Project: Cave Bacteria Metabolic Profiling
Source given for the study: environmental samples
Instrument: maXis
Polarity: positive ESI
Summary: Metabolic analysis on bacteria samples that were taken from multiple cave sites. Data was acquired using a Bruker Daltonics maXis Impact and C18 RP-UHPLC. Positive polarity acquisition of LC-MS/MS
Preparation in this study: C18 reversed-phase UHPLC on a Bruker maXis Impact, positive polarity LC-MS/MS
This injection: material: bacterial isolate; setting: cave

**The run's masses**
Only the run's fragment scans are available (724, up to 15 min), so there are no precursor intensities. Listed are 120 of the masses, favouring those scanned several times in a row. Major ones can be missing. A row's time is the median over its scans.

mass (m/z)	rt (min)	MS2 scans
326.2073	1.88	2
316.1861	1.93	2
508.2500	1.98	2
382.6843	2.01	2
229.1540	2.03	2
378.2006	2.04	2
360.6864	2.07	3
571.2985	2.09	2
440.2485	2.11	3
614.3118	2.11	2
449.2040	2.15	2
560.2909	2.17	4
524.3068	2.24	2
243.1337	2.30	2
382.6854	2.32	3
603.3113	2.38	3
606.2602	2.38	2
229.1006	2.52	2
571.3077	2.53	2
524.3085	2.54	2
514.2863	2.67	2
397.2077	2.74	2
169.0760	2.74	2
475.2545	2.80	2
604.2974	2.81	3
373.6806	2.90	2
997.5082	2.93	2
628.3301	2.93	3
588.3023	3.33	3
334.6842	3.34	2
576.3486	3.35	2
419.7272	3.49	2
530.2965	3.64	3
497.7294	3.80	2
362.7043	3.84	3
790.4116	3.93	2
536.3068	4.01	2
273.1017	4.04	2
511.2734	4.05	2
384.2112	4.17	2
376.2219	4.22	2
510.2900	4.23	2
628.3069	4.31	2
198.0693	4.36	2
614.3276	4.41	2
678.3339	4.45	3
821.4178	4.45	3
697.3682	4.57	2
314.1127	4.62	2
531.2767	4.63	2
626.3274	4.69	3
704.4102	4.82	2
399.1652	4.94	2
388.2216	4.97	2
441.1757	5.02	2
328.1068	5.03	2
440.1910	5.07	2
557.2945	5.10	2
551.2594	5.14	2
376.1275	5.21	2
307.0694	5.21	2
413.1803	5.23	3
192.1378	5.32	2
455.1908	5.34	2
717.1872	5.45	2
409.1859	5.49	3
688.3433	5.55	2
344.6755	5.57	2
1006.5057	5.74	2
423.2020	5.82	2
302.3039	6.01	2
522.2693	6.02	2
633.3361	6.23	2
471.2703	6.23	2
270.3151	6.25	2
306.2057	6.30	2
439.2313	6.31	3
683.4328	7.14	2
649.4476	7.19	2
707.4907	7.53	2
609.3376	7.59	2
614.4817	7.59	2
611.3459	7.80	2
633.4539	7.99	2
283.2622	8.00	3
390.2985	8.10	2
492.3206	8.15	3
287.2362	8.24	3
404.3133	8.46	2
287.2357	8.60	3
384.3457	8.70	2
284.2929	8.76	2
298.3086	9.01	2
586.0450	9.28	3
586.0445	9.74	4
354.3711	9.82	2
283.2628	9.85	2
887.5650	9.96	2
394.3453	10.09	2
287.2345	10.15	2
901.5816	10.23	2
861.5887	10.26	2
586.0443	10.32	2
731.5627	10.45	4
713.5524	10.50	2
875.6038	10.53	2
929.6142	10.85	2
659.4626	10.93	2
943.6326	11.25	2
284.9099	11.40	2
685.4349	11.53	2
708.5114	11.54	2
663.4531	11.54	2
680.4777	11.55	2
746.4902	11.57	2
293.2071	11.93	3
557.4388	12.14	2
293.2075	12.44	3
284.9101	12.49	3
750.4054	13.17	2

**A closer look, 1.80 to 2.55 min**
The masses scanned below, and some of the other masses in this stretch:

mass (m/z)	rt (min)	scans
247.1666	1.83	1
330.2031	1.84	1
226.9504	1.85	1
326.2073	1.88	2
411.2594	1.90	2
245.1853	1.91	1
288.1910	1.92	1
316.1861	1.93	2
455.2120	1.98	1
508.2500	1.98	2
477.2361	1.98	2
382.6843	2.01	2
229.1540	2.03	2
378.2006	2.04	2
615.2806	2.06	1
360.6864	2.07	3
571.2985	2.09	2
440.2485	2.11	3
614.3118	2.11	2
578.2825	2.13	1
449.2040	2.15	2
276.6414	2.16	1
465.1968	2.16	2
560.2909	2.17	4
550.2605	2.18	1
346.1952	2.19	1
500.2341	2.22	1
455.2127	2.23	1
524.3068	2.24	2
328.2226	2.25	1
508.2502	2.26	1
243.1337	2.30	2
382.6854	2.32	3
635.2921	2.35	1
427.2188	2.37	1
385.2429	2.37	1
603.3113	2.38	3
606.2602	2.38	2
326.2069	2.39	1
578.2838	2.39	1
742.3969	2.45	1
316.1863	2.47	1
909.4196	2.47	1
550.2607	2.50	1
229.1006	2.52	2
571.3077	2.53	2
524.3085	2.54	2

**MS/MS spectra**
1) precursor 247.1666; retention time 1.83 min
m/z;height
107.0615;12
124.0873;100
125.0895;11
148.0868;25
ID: Best ion formula, uncertain: C12H19N6+. Estimated probability 0.74.
Fragment ions: 107.0615 C6H7N2+; 124.0873 C6H10N3+; 148.0868 C8H10N3+ (C4H9N3 lost)

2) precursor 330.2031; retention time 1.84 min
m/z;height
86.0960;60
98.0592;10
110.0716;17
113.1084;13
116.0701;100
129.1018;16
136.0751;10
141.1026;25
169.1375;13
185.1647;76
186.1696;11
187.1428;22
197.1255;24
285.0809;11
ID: Likely formula C15H27N3O5 ([M+H]+, ion C15H28N3O5+). This scan alone may not settle the call. Estimated probability 0.84.
Fragment ions: 86.0960 C5H12N+; 98.0592 C5H8NO+; 110.0716 C5H8N3+; 113.1084 C6H13N2+; 116.0701 C5H10NO2+; 129.1018 C6H13N2O+; 136.0751 C8H10NO+; 141.1026 C7H13N2O+; 185.1647 C10H21N2O+; 187.1428 C9H19N2O2+

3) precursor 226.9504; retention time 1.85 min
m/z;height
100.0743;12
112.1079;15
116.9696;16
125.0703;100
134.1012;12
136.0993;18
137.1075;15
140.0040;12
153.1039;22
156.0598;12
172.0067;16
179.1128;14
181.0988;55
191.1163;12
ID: Reads as salt cluster ion. This scan alone may not settle the call. Estimated probability 0.68.

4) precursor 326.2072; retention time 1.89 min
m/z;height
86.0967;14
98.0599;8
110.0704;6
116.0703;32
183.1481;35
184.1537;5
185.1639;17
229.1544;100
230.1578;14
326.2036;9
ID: Likely formula C16H27N3O4 ([M+H]+, ion C16H28N3O4+). Estimated probability 0.94. Likely class: Polypeptides.
Structure candidates for C16H27N3O4 [M+H]+, most likely first: Pro-Ile-Pro, CCC(C)C(NC(=O)C1CCCN1)C(=O)N1CCCC1C(=O)O, p=0.20; Pro-Pro-Ile, CCC(C)C(NC(=O)C1CCCN1C(=O)C1CCCN1)C(=O)O, p=0.11; Pro-Leu-Pro, CC(C)CC(NC(=O)C1CCCN1)C(=O)N1CCCC1C(=O)O, p=0.08; Pro-Pro-Leu, CC(C)CC(NC(=O)C1CCCN1C(=O)C1CCCN1)C(=O)O, p=0.05; none of these, p=0.56
Fragment ions: 86.0967 C5H12N+; 98.0599 C5H8NO+; 110.0704 C5H8N3+; 116.0703 C5H10NO2+; 183.1481 C10H19N2O+; 185.1639 C10H21N2O+; 229.1544 C11H21N2O3+ (C5H7NO lost)

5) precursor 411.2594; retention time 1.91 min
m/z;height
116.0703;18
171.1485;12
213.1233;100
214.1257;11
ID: Likely CC(C)C(N)C(=O)NC(C(=O)N1CCCC1C(=O)N1CCCC1C(=O)O)C(C)C or a close isomer (C20H34N4O5, [M+H]+). Estimated probability 0.78.
Fragment ions: 116.0703 C5H10NO2+; 171.1485 C9H19N2O+; 213.1233 C10H17N2O3+

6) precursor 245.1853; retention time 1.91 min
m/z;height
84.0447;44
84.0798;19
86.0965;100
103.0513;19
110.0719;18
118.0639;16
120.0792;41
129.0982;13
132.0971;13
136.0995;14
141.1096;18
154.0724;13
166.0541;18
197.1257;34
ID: Formula candidates: C12H25N2O3+ 0.33. By mass alone: 86.0965 C5H12N+, 84.0798 C5H10N+.

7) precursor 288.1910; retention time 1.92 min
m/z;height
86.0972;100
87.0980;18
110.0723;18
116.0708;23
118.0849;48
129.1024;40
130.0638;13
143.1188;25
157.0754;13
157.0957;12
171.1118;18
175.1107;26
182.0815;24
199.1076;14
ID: Likely formula C13H25N3O4 ([M+H]+, ion C13H26N3O4+). Estimated probability 0.92. Likely class: Polypeptides. This scan alone may not settle the call.
Structure candidates for C13H25N3O4 [M+H]+, most likely first: Leu-Gly-Val, CC(C)CC(N)C(=O)NCC(=O)NC(C(=O)O)C(C)C, p=0.25; Ile-Gly-Val, CCC(C)C(N)C(=O)NCC(=O)NC(C(=O)O)C(C)C, p=0.15; none of these, p=0.60
Fragment ions: 86.0972 C5H12N+; 110.0723 C5H8N3+; 116.0708 C5H10NO2+; 118.0849 C5H12NO2+; 129.1024 C6H13N2O+; 130.0638 C9H8N+; 143.1188 C7H15N2O+; 157.0754 C10H9N2+; 157.0957 C7H13N2O2+; 171.1118 C8H15N2O2+; 199.1076 C9H15N2O3+ (C4H11NO lost)

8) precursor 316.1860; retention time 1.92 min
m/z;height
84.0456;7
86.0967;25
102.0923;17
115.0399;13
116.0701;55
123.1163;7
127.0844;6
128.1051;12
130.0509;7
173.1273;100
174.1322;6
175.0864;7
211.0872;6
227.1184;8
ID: Likely formula C14H25N3O5 ([M+H]+, ion C14H26N3O5+). This scan alone may not settle the call. Estimated probability 0.88.
Fragment ions: 84.0456 C4H6NO+; 86.0967 C5H12N+; 102.0923 C5H12NO+; 115.0399 C5H7O3+; 116.0701 C5H10NO2+; 123.1163 C9H15+; 130.0509 C5H8NO3+; 173.1273 C8H17N2O2+; 227.1184 C14H15N2O+

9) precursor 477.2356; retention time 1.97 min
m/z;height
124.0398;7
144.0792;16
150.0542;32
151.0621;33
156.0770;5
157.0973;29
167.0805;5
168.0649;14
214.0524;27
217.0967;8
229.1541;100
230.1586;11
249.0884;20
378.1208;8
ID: Likely formula C20H36N4O7S ([M+H]+, ion C20H37N4O7S+). Estimated probability 0.88.
Structure candidates for C20H36N4O7S [M+H]+, most likely first: CCC(C)C(NC(=O)C1CCCN1C(=O)C(CCS(C)=O)NC(=O)C(N)C(C)O)C(=O)O (in silico), p=0.08; CC(C)CC(NC(=O)C1CCCN1C(=O)C(CCS(C)=O)NC(=O)C(N)C(C)O)C(=O)O (in silico), p=0.03; none of these, p=0.89
Fragment ions: 124.0398 C6H6NO2+; 144.0792 C10H10N+; 150.0542 C8H8NO2+; 156.0770 C6H10N3O2+; 157.0973 C7H13N2O2+; 167.0805 C8H11N2O2+; 168.0649 C8H10NO3+; 217.0967 C12H13N2O2+; 229.1541 C11H21N2O3+

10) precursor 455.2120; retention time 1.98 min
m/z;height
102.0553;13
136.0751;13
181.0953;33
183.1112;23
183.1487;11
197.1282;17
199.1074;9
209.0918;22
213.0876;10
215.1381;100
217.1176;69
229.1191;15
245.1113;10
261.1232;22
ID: Composition C20H31N4O8+; not identified further. This scan alone may not settle the call. Estimated probability 0.95.
Fragment ions: 102.0553 C4H8NO2+; 136.0751 C8H10NO+; 183.1112 C9H15N2O2+; 183.1487 C10H19N2O+; 197.1282 C10H17N2O2+; 199.1074 C9H15N2O3+; 209.0918 C10H13N2O3+; 213.0876 C9H13N2O4+; 215.1381 C10H19N2O3+; 217.1176 C9H17N2O4+; 229.1191 C10H17N2O4+; 261.1232 C14H17N2O3+

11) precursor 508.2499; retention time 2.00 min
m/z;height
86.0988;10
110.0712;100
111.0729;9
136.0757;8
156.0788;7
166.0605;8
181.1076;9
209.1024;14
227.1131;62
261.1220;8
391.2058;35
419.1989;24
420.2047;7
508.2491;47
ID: Likely formula C22H33N7O7 ([M+H]+, ion C22H34N7O7+). Estimated probability 0.89. Likely class: Polypeptides.
Structure candidates for C22H33N7O7 [M+H]+, most likely first: CCC(C)C(NC(=O)CNC(=O)C1CCC(=O)N1)C(=O)NC(Cc1cnc[nH]1)C(=O)NC(C)C(=O)O (in silico), p=0.21; none of these, p=0.79
Fragment ions: 110.0712 C5H8N3+; 136.0757 C8H10NO+; 166.0605 C7H8N3O2+; 508.2491 C22H34N7O7+ precursor

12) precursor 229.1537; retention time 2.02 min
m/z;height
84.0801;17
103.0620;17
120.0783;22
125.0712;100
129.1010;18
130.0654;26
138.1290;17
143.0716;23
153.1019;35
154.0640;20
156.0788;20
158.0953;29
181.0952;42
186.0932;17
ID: Best ion formula, uncertain: C11H21N2O3+. This scan alone may not settle the call. Estimated probability 0.75.
Fragment ions: 84.0801 C5H10N+; 125.0712 C6H9N2O+; 129.1010 C6H13N2O+; 130.0654 C9H8N+; 138.1290 C9H16N+ (C2H5NO3 lost); 143.0716 C7H11O3+ (C4H10N2 lost); 153.1019 C8H13N2O+ (C3H8O2 lost); 158.0953 C11H12N+; 181.0952 C9H13N2O2+

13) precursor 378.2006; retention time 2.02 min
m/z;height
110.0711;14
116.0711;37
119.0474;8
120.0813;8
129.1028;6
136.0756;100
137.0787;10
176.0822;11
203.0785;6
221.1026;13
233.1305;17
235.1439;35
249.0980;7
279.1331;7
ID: Likely formula C19H27N3O5 ([M+H]+, ion C19H28N3O5+). Estimated probability 0.75. Likely class: Carboxylic acids and derivatives.
Structure candidates for C19H27N3O5 [M+H]+, most likely first: Tyr-Val-Pro, CC(C)C(NC(=O)C(N)Cc1ccc(O)cc1)C(=O)N1CCCC1C(=O)O, p=0.20; Val-Tyr-Pro, CC(C)C(N)C(=O)NC(Cc1ccc(O)cc1)C(=O)N1CCCC1C(=O)O, p=0.18; none of these, p=0.62
Fragment ions: 110.0711 C5H8N3+; 116.0711 C5H10NO2+; 120.0813 C8H10N+; 129.1028 C6H13N2O+; 136.0756 C8H10NO+; 176.0822 C9H10N3O+; 235.1439 C13H19N2O2+; 279.1331 C14H19N2O4+ (C5H9NO lost)

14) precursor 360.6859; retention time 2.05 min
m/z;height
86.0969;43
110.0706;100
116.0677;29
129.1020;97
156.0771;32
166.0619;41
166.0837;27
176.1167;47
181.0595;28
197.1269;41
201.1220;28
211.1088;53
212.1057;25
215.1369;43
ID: By mass alone: 86.0969 C5H12N+.

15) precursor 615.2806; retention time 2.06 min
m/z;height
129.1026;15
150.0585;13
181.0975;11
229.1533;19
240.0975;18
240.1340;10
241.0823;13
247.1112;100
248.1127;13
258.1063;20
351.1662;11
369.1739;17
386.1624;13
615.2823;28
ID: Likely formula C26H42N6O9S ([M+H]+, ion C26H43N6O9S+). Estimated probability 0.87. Likely class: Polypeptides. This scan alone may not settle the call.
Fragment ions: 129.1026 C6H13N2O+; 150.0585 C5H12NO2S+; 181.0975 C9H13N2O2+; 229.1533 C11H21N2O3+; 240.0975 C10H14N3O4+; 240.1340 C11H18N3O3+; 615.2823 C26H43N6O9S+ precursor

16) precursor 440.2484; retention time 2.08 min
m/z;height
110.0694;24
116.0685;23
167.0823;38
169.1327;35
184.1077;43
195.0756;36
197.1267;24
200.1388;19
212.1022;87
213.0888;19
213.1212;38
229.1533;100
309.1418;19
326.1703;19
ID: Likely formula C20H33N5O6 ([M+H]+, ion C20H34N5O6+). This scan alone may not settle the call. Estimated probability 0.77.
Structure candidates for C20H33N5O6 [M+H]+, most likely first: CCC(C)C(NC(=O)C1CCCN1)C(=O)N1CCCC1C(=O)NC(CC(N)=O)C(=O)O (in silico), p=0.09; CC(C)CC(NC(=O)C1CCCN1)C(=O)N1CCCC1C(=O)NC(CC(N)=O)C(=O)O (in silico), p=0.07; none of these, p=0.84
Fragment ions: 167.0823 C8H11N2O2+; 169.1327 C9H17N2O+; 184.1077 C8H14N3O2+; 195.0756 C9H11N2O3+; 200.1388 C9H18N3O2+; 212.1022 C9H14N3O3+; 229.1533 C11H21N2O3+; 309.1418 C15H21N2O5+; 326.1703 C15H24N3O5+

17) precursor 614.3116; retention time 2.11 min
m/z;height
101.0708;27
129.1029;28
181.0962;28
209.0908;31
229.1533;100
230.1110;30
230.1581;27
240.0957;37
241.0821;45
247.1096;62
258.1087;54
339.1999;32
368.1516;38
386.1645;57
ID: Likely formula C26H43N7O10 ([M+H]+, ion C26H44N7O10+). Estimated probability 0.80. Likely class: Polypeptides.
Fragment ions: 101.0708 C4H9N2O+; 129.1029 C6H13N2O+; 181.0962 C9H13N2O2+; 229.1533 C11H21N2O3+

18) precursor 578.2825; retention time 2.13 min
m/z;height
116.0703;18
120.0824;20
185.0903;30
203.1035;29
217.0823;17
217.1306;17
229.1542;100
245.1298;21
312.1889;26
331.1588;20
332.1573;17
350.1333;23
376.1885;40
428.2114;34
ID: Best ion formula, uncertain: C24H44N5O9S+. This scan alone may not settle the call. Estimated probability 0.71.
Fragment ions: 116.0703 C5H10NO2+; 203.1035 C8H15N2O4+; 217.0823 C8H13N2O5+; 217.1306 C8H17N4O3+; 229.1542 C11H21N2O3+

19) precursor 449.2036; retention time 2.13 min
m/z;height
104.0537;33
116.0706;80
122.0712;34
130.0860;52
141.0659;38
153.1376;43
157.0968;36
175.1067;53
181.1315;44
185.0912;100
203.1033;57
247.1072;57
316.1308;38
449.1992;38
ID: Likely formula C18H32N4O7S ([M+H]+, ion C18H33N4O7S+). Estimated probability 0.87. Likely class: Carboxylic acids and derivatives. This scan alone may not settle the call.
Structure candidates for C18H32N4O7S [M+H]+, most likely first: CSCCC(NC(=O)C(NC(=O)C(N)C(C)O)C(C)O)C(=O)N1CCCC1C(=O)O, p=0.47; none of these, p=0.53
Fragment ions: 104.0537 C4H10NS+; 116.0706 C5H10NO2+; 122.0712 C6H8N3+; 130.0860 C6H12NO2+; 141.0659 C6H9N2O2+; 153.1376 C9H17N2+; 157.0968 C7H13N2O2+; 175.1067 C7H15N2O3+; 181.1315 C5H17N4O3+; 185.0912 C8H13N2O3+; 203.1033 C8H15N2O4+

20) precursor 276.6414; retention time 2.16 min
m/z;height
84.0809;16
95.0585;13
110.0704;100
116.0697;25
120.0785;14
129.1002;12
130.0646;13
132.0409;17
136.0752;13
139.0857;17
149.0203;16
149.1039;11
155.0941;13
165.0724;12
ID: Unassigned.

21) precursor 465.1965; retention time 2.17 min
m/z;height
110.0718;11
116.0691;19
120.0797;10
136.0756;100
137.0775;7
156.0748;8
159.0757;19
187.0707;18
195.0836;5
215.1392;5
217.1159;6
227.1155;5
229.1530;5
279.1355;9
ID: Likely formula C21H28N4O8 ([M+H]+, ion C21H29N4O8+). This scan alone may not settle the call. Estimated probability 0.92.
Fragment ions: 110.0718 C5H8N3+; 120.0797 C8H10N+; 136.0756 C8H10NO+; 159.0757 C6H11N2O3+; 187.0707 C7H11N2O4+; 215.1392 C10H19N2O3+; 217.1159 C9H17N2O4+; 229.1530 C11H21N2O3+

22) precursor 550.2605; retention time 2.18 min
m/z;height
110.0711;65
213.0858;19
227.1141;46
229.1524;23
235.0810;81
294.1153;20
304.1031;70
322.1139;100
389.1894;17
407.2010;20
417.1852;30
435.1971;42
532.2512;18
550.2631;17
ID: Likely formula C24H35N7O8 ([M+H]+, ion C24H36N7O8+). Estimated probability 0.78.
Fragment ions: 110.0711 C5H8N3+; 229.1524 C11H21N2O3+; 532.2512 C24H34N7O7+ (H2O lost); 550.2631 C24H36N7O8+ precursor

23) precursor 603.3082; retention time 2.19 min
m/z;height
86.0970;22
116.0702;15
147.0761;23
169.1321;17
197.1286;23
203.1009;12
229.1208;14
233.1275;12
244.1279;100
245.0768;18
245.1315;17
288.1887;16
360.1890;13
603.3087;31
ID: [M+H]+ of C29H42N6O8; a weak lead is CC(C)C(N)C(=O)N1CCCC1C(=O)NC(Cc1ccc(O)cc1)C(=O)N1CCCC1C(=O)NC(CCC(N)=O)C(=O)O or something close to it. This scan alone may not settle the call. Estimated probability 0.69.
Fragment ions: 86.0970 C5H12N+; 116.0702 C5H10NO2+; 147.0761 C5H11N2O3+; 197.1286 C10H17N2O2+; 233.1275 C13H17N2O2+; 603.3087 C29H43N6O8+ precursor

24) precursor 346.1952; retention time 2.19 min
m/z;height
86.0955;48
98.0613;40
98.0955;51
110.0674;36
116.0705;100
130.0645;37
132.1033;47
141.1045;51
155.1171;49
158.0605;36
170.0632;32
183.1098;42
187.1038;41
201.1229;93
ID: Likely formula C15H27N3O6 ([M+H]+, ion C15H28N3O6+). This scan alone may not settle the call. Estimated probability 0.86.
Structure candidates for C15H27N3O6 [M+H]+, most likely first: Glu-Val-Val, CC(C)C(NC(=O)C(NC(=O)C(N)CCC(=O)O)C(C)C)C(=O)O, p=0.30; none of these, p=0.70
Fragment ions: 86.0955 C5H12N+; 98.0613 C5H8NO+; 98.0955 C6H12N+; 116.0705 C5H10NO2+; 130.0645 C9H8N+; 132.1033 C6H14NO2+; 155.1171 C8H15N2O+; 158.0605 C10H8NO+; 201.1229 C9H17N2O3+

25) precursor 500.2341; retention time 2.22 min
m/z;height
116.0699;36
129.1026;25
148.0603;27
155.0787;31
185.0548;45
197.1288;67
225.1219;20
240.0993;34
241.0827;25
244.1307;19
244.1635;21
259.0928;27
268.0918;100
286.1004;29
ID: Best ion formula, uncertain: C21H34N5O9+. Another ion of the same compound would help confirm this. Estimated probability 0.67.
Fragment ions: 116.0699 C5H10NO2+; 129.1026 C6H13N2O+; 185.0548 C7H9N2O4+; 197.1288 C10H17N2O2+; 241.0827 C10H13N2O5+; 244.1635 C11H22N3O3+; 259.0928 C10H15N2O6+

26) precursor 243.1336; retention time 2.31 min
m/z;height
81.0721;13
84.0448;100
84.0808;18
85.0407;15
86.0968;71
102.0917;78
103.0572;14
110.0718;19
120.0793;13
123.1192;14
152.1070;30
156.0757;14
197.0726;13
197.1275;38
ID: Likely formula C11H18N2O4 ([M+H]+, ion C11H19N2O4+). Estimated probability 0.84.
Structure candidates for C11H18N2O4 [M+H]+, most likely first: CC(C)CC1NC(=O)C(CCC(=O)O)NC1=O, p=0.04; 3-(5-butan-2-yl-3,6-dioxopiperazin-2-yl)propanoic acid, CCC(C)C1NC(=O)C(CCC(=O)O)NC1=O, p=0.04; Pyroglutamylleucine, CC(C)CC(NC(=O)C1CCC(=O)N1)C(=O)O, p=0.03; none of these, p=0.89
Fragment ions: 84.0448 C4H6NO+; 84.0808 C5H10N+; 85.0407 C3H5N2O+; 86.0968 C5H12N+; 102.0917 C5H12NO+; 120.0793 C8H10N+; 152.1070 C9H14NO+ (C2H5NO3 lost); 197.1275 C10H17N2O2+ (CH2O2 lost)

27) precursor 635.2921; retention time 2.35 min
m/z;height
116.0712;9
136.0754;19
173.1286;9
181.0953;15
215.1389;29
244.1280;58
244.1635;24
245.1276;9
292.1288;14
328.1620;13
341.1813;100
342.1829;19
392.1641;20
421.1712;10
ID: Best ion formula, uncertain: C29H43N6O8S+. This scan alone may not settle the call. Estimated probability 0.72.
Fragment ions: 116.0712 C5H10NO2+; 136.0754 C8H10NO+; 173.1286 C8H17N2O2+; 215.1389 C10H19N2O3+; 244.1635 C11H22N3O3+; 245.1276 C14H17N2O2+

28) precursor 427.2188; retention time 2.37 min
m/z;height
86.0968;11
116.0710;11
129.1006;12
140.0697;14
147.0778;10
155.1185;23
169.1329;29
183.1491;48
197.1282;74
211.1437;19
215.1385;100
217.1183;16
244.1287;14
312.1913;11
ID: Best ion formula, uncertain: C19H31N4O7+. Estimated probability 0.82.
Fragment ions: 86.0968 C5H12N+; 116.0710 C5H10NO2+; 129.1006 C6H13N2O+; 140.0697 C7H10NO2+; 147.0778 C5H11N2O3+; 155.1185 C8H15N2O+; 169.1329 C9H17N2O+; 183.1491 C10H19N2O+; 197.1282 C10H17N2O2+; 211.1437 C11H19N2O2+; 215.1385 C10H19N2O3+; 217.1183 C9H17N2O4+; 244.1287 C10H18N3O4+; 312.1913 C15H26N3O4+

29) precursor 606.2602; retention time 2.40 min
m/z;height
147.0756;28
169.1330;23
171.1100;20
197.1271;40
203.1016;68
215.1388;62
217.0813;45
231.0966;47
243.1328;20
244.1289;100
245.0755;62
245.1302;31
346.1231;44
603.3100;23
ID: Likely formula C24H39N5O13 ([M+H]+, ion C24H40N5O13+). Estimated probability 0.79.
Fragment ions: 147.0756 C5H11N2O3+; 169.1330 C9H17N2O+; 203.1016 C8H15N2O4+; 215.1388 C10H19N2O3+; 217.0813 C8H13N2O5+; 231.0966 C9H15N2O5+; 244.1289 C10H18N3O4+

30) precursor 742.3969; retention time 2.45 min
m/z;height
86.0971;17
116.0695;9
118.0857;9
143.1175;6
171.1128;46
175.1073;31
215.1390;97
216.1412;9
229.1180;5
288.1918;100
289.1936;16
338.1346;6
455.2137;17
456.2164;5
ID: By mass alone: 118.0857 C5H12NO2+, 116.0695 C5H10NO2+, 86.0971 C5H12N+.

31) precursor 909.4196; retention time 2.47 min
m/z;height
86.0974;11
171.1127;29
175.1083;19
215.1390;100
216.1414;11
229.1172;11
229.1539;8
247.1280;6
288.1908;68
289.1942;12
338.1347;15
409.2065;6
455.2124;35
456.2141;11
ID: Best ion formula, uncertain: C40H61N8O16+. Estimated probability 0.80.
Structure candidates for C20H30N4O8 [2M+H]+, most likely first: CC(C)C(NC(=O)C1CCCN1C(=O)C(CCC(=O)O)NC(=O)C1CCC(=O)N1)C(=O)O (in silico), p=0.16; none of these, p=0.84
Fragment ions: 86.0974 C5H12N+; 171.1127 C8H15N2O2+; 175.1083 C7H15N2O3+

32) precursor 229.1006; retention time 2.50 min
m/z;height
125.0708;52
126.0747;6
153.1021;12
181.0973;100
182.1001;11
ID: [M+H]+ of C10H16N2O2S; a weak lead is cyclo(methionylpropyl), CSCCC1NC(=O)C2CCCN2C1=O or something close to it. Estimated probability 0.60.
Fragment ions: 125.0708 C6H9N2O+; 153.1021 C8H13N2O+ (C2H4OS lost); 181.0973 C9H13N2O2+ (CH4S lost)

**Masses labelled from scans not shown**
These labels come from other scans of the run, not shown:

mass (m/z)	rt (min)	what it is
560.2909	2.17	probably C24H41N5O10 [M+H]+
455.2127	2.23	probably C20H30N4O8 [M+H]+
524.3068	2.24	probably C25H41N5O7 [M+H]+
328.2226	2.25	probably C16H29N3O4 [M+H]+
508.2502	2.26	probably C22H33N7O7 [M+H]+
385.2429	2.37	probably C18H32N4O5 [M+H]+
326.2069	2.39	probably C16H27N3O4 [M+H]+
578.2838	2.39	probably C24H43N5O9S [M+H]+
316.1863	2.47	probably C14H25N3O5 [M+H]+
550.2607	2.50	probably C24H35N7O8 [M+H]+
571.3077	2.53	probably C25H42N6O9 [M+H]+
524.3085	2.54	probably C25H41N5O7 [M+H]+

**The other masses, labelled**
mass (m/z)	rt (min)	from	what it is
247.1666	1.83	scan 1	tentatively C12H19N6+
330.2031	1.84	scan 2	probably C15H27N3O5 [M+H]+
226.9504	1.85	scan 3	probably a salt cluster ion
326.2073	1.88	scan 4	probably C16H27N3O4 [M+H]+
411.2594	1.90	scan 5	likely CC(C)C(N)C(=O)NC(C(=O)N1CCCC1C(=O)N1CCCC1C(=O)O)C(C)C or an isomer, C20H34N4O5 [M+H]+
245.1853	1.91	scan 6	unassigned
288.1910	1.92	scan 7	probably C13H25N3O4 [M+H]+
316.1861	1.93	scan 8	probably C14H25N3O5 [M+H]+
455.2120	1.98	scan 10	probably C20H31N4O8+
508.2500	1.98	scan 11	probably C22H33N7O7 [M+H]+
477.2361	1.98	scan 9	probably C20H36N4O7S [M+H]+
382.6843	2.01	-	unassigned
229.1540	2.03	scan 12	tentatively C11H21N2O3+
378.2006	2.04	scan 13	probably C19H27N3O5 [M+H]+
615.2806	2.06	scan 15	probably C26H42N6O9S [M+H]+
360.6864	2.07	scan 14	unassigned
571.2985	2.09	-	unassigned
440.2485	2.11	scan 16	probably C20H33N5O6 [M+H]+
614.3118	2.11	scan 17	probably C26H43N7O10 [M+H]+
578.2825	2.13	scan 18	tentatively C24H44N5O9S+
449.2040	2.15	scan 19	probably C18H32N4O7S [M+H]+
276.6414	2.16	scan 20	unassigned
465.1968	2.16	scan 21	probably C21H28N4O8 [M+H]+
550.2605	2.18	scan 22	probably C24H35N7O8 [M+H]+
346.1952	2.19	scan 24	probably C15H27N3O6 [M+H]+
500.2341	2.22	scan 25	tentatively C21H34N5O9+
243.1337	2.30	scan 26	probably C11H18N2O4 [M+H]+
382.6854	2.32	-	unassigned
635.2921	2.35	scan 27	tentatively C29H43N6O8S+
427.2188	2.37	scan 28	tentatively C19H31N4O7+
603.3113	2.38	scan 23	tentatively CC(C)C(N)C(=O)N1CCCC1C(=O)NC(Cc1ccc(O)cc1)C(=O)N1CCCC1C(=O)NC(CCC(N)=O)C(=O)O or an isomer, C29H42N6O8 [M+H]+
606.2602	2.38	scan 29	probably C24H39N5O13 [M+H]+
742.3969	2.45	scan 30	unassigned
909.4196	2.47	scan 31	tentatively C40H61N8O16+
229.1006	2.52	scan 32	tentatively cyclo(methionylpropyl) or an isomer, C10H16N2O2S [M+H]+